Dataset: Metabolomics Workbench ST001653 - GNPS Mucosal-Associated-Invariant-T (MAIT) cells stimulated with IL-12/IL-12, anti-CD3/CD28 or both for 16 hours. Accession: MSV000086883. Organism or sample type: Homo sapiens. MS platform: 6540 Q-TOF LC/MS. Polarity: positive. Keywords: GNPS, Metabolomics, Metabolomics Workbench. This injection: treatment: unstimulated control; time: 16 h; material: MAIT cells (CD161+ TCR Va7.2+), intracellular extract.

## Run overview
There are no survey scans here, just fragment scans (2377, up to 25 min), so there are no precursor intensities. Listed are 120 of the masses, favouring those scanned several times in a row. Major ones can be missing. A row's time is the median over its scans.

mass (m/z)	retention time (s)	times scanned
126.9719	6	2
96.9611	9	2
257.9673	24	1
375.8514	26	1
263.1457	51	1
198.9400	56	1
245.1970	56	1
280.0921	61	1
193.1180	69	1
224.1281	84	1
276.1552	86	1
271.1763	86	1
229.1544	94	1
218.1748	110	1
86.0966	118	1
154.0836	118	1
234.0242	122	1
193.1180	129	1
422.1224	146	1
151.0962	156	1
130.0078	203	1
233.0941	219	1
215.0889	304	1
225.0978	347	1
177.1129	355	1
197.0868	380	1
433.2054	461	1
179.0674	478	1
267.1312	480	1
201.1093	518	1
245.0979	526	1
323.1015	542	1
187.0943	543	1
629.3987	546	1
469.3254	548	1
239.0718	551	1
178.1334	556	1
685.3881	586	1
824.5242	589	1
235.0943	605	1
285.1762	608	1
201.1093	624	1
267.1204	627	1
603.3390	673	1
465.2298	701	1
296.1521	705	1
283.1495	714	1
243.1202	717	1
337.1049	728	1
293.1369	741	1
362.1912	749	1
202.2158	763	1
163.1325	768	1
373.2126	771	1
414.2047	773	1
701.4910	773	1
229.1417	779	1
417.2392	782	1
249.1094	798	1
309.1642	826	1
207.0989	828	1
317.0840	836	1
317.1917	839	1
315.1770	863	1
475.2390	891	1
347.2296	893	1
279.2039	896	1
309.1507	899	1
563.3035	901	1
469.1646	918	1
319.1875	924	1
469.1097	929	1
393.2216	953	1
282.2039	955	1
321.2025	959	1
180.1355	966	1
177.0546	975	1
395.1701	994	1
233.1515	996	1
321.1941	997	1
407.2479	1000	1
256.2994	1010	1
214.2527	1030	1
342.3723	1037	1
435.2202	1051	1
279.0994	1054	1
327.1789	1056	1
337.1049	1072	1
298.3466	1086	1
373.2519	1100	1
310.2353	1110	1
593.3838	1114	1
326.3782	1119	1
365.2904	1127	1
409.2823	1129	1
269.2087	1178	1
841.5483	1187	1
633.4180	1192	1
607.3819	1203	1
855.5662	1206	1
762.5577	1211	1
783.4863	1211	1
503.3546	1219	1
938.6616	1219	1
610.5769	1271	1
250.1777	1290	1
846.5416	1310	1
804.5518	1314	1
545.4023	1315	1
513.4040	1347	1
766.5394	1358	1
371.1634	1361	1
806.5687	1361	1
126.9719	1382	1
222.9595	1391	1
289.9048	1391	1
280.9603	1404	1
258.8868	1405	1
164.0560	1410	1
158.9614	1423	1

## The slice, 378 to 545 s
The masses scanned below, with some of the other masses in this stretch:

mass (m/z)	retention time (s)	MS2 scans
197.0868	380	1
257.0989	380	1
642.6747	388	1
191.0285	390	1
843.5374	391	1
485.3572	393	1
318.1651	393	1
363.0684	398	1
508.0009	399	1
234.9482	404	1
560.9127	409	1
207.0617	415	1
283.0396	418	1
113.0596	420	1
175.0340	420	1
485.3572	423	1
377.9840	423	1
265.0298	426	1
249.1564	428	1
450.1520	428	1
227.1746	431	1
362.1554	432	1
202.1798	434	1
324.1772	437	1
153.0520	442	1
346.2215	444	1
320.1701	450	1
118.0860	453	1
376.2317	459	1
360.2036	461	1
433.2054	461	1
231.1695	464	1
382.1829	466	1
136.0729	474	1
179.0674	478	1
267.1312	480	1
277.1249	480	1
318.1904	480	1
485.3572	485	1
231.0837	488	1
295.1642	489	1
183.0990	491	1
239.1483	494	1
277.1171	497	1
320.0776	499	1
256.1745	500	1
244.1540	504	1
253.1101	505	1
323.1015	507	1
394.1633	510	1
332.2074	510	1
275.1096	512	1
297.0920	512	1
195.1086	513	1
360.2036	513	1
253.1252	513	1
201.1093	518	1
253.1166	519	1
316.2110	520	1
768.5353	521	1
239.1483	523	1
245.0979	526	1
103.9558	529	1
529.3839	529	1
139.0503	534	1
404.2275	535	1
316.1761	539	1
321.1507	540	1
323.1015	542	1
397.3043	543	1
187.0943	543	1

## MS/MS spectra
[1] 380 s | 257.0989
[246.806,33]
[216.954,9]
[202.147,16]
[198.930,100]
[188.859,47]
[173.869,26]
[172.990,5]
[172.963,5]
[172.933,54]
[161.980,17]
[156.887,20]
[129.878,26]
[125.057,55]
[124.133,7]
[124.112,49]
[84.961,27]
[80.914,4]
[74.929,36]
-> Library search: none. No formula scored well. Mass differences fit C5H8O4 to 125.057.

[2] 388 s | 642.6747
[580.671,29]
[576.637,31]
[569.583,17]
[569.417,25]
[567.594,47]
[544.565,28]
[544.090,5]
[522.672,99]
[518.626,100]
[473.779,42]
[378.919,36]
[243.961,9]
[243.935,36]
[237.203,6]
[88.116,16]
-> Reads as inorganic or metal-containing ion.

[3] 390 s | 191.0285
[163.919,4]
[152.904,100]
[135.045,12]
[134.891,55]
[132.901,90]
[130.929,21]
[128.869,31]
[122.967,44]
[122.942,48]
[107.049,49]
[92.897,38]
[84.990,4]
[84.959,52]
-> Reads as inorganic or metal-containing ion.

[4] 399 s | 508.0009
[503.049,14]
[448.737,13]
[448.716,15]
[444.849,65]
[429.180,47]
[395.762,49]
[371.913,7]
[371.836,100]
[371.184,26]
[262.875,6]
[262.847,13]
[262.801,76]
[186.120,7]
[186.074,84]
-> Reads as inorganic or metal-containing ion.

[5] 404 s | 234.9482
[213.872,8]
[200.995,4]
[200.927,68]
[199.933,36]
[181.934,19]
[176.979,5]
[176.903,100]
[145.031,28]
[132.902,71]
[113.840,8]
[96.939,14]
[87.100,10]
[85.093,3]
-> Reads as inorganic or metal-containing ion.

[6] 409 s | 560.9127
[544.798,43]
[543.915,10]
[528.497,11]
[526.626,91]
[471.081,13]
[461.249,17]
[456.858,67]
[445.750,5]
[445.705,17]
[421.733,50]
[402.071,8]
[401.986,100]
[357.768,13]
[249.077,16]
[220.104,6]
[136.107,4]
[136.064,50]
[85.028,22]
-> Reads as inorganic or metal-containing ion.

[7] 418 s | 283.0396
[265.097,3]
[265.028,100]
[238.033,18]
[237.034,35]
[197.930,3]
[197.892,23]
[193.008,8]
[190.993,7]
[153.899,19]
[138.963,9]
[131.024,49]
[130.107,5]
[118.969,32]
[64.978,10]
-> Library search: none. No formula scored well. Mass differences fit H2O to 265.028, CH2O2 to 237.034.

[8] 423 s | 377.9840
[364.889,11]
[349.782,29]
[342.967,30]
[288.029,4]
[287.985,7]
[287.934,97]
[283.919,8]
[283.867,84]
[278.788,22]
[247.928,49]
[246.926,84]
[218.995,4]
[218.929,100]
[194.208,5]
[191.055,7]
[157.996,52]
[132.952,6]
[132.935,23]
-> Reads as inorganic or metal-containing ion.

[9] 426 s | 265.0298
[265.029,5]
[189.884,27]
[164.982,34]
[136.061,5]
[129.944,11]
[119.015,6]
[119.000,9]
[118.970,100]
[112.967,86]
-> Reads as inorganic or metal-containing ion.

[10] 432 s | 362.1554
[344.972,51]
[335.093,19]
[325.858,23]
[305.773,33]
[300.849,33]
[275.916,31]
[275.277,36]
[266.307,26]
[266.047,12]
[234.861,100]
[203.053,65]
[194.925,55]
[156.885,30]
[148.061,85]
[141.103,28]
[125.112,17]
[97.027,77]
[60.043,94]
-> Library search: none. No formula scored well. Small ions: 141.103 C7H13N2O+, 60.043 C2H6NO+.

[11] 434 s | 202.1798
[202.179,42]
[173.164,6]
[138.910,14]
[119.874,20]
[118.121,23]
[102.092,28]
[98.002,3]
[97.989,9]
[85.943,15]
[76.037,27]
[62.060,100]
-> The ion is C11H24NO2+.
Peaks: 202.179 = precursor | 102.092 = C5H12NO+ | 62.060 = C2H8NO+
Structure candidates for C11H23NO2 [M+H]+, most likely first: 4-Hydroxy-1-(2-hydroxyethyl)-2,2,6,6-tetramethylpiperidine, CC1(C)CC(O)CC(C)(C)N1CCO 17% | not listed 83%

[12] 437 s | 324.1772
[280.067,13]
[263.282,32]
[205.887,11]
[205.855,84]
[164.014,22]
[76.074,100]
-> Best ion formula, uncertain: C15H27NNaO5+. This ion alone may not settle the call. Some main peaks are unassigned, so the spectrum may be mixed.

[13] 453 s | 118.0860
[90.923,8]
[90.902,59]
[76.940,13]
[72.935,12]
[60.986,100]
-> Best ion formula, uncertain: C5H12NO2+. Some main peaks are unassigned, so the spectrum may be mixed.

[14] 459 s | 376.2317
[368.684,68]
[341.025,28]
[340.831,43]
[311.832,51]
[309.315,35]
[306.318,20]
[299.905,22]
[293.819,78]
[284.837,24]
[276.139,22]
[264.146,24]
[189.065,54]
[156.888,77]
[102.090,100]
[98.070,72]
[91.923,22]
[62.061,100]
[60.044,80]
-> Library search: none. No formula scored well. Small ions: 98.070 C4H8N3+, 62.061 C2H8NO+, 60.044 C2H6NO+.

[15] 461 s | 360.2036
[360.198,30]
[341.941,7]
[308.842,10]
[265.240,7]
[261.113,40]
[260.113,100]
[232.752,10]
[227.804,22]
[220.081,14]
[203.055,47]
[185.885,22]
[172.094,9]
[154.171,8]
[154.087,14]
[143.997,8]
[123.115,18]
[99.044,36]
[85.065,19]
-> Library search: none. No formula scored well. Small ions: 154.087 C8H12NO2+, 99.044 C5H7O2+, 85.065 C5H9O+.

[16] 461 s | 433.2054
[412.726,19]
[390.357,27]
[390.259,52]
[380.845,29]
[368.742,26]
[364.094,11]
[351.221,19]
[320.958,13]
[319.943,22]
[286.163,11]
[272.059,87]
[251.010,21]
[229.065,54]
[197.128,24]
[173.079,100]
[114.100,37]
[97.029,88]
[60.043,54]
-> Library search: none. No formula scored well. Small ions: 97.029 C5H5O2+, 60.043 C2H6NO+.

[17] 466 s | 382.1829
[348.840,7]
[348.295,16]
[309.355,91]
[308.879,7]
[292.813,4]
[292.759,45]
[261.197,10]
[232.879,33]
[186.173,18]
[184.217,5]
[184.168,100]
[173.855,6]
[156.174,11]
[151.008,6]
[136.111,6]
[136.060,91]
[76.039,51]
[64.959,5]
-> Best ion formula, uncertain: C15H24N7O5+.
Peaks: 136.060 = C4H10NO4+ | 76.039 = C2H6NO2+

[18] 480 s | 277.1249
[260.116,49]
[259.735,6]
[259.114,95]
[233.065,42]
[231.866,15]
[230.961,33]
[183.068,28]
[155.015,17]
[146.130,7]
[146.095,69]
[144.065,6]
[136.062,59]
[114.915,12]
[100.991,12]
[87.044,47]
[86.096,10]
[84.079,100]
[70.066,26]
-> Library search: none. No formula scored well. Mass differences fit H2O to 259.114. Small ions: 144.065 C6H10NO3+, 87.044 C4H7O2+, 86.096 C5H12N+, 70.066 C4H8N+.

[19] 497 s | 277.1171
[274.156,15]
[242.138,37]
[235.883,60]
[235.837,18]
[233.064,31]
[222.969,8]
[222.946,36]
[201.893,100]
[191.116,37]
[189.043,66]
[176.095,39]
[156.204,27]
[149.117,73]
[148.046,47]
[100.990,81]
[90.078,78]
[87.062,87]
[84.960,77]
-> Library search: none. No formula scored well. Mass differences fit C3H2O3 to 191.116.

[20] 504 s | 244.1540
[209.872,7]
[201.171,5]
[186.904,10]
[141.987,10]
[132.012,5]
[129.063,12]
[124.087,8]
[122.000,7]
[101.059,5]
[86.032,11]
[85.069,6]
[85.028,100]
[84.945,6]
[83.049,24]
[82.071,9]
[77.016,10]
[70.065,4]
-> The ion is C12H22NO4+.
Peaks: 101.059 = C5H9O2+ | 85.028 = C4H5O2+ | 83.049 = C5H7O+

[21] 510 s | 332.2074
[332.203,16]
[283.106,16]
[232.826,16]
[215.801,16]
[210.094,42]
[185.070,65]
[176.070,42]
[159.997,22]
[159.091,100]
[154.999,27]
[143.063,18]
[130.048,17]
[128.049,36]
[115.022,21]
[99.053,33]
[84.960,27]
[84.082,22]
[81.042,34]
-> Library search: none. No formula scored well. Small ions: 159.091 C10H11N2+, 128.049 C9H6N+.

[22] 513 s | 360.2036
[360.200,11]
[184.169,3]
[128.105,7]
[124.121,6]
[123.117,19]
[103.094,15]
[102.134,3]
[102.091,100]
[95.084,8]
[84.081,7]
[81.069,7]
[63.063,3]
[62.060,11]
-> Ion C17H30NO7+, likely [M+H]+ of C17H29NO7; structure open.
Peaks: 360.200 = precursor | 123.117 = C9H15+ | 102.091 = C5H12NO+ | 84.081 = C5H10N+ | 81.069 = C6H9+ | 62.060 = C2H8NO+
Structure candidates for C17H29NO7 [M+H]+, most likely first: CC1(C)CC(OC(=O)CC(CC(=O)O)C(=O)O)CC(C)(C)N1CCO (in silico) 13% | not listed 87%

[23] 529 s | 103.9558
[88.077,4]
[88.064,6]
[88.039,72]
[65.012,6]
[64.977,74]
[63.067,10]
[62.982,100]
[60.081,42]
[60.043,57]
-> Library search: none. No formula scored well.

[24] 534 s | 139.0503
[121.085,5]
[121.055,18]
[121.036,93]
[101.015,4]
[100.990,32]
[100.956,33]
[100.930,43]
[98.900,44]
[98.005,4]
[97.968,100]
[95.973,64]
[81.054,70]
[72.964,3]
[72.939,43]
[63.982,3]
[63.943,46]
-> Ion C6H7N2O2+, likely [M+H]+ of C6H6N2O2; structure open. Some main peaks are unassigned, so the spectrum may be mixed.

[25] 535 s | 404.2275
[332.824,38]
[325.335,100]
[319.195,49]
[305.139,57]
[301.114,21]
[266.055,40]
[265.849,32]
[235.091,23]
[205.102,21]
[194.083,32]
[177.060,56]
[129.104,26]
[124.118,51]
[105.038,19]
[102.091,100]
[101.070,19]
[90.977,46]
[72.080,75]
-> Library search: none. No formula scored well. Small ions: 102.091 C5H12NO+, 101.070 C4H9N2O+, 72.080 C4H10N+.

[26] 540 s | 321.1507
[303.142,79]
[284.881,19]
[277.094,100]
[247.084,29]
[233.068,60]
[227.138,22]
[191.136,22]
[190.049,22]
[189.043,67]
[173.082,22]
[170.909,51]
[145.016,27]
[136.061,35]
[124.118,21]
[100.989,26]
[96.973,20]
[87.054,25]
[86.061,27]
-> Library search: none. No formula scored well. Small ions: 87.054 C3H7N2O+, 86.061 C4H8NO+.

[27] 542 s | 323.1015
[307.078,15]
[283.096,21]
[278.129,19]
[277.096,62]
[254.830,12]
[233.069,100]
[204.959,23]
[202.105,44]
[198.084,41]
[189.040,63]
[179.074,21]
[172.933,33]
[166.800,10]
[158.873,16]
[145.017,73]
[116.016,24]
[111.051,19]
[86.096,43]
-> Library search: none. No formula scored well. Mass differences fit CH2O2 to 277.096. Small ions: 86.096 C5H12N+.

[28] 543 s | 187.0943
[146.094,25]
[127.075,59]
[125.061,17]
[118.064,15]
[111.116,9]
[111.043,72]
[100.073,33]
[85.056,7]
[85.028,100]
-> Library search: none. No formula scored well. Small ions: 118.064 C8H8N+, 111.116 C8H15+.

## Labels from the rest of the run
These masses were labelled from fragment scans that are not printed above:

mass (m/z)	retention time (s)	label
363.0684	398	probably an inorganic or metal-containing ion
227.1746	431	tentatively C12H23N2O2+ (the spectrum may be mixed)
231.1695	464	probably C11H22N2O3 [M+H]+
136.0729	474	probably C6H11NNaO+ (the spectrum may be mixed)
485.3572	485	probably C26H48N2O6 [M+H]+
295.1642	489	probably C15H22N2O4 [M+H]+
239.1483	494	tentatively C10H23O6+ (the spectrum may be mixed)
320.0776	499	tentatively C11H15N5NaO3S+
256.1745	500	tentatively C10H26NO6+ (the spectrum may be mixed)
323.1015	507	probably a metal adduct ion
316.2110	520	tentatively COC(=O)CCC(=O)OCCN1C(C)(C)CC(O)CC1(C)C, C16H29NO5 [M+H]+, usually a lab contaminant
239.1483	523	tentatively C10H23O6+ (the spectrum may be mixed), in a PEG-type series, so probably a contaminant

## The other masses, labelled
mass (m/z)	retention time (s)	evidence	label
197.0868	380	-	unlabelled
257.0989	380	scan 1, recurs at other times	unlabelled (perhaps background, or a peak's tail)
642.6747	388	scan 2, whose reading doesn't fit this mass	unlabelled
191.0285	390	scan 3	probably an inorganic or metal-containing ion
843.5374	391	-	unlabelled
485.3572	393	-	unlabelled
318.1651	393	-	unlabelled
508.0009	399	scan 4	probably an inorganic or metal-containing ion
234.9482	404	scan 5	probably an inorganic or metal-containing ion
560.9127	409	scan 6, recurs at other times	probably an inorganic or metal-containing ion (perhaps background, or a peak's tail)
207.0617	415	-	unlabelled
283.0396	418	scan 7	unlabelled
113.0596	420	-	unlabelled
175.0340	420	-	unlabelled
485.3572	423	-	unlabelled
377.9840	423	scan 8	probably an inorganic or metal-containing ion
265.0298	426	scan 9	probably an inorganic or metal-containing ion
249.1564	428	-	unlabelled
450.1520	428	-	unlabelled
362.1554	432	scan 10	unlabelled
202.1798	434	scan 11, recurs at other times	C11H24NO2+ (perhaps background, or a peak's tail)
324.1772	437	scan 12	tentatively C15H27NNaO5+ (the spectrum may be mixed)
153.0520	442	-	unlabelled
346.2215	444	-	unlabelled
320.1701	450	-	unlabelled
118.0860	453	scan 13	tentatively C5H12NO2+ (the spectrum may be mixed)
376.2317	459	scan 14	unlabelled
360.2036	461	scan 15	unlabelled
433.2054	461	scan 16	unlabelled
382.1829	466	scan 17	tentatively C15H24N7O5+
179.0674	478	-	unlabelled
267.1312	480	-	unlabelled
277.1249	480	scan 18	unlabelled
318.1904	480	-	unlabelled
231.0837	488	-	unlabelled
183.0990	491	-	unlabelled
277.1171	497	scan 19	unlabelled
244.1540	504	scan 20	C12H22NO4+
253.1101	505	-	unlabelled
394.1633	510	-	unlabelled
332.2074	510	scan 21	unlabelled
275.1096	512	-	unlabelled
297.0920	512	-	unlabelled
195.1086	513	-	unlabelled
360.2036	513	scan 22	probably C17H29NO7 [M+H]+
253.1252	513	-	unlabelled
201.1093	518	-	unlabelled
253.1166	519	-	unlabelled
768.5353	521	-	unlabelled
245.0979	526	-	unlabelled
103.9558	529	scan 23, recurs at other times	unlabelled (perhaps background, or a peak's tail)
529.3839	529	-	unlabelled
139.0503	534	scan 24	probably C6H6N2O2 [M+H]+ (the spectrum may be mixed)
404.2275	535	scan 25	unlabelled
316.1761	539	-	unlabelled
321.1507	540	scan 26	unlabelled
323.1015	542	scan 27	unlabelled
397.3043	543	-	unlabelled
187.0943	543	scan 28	unlabelled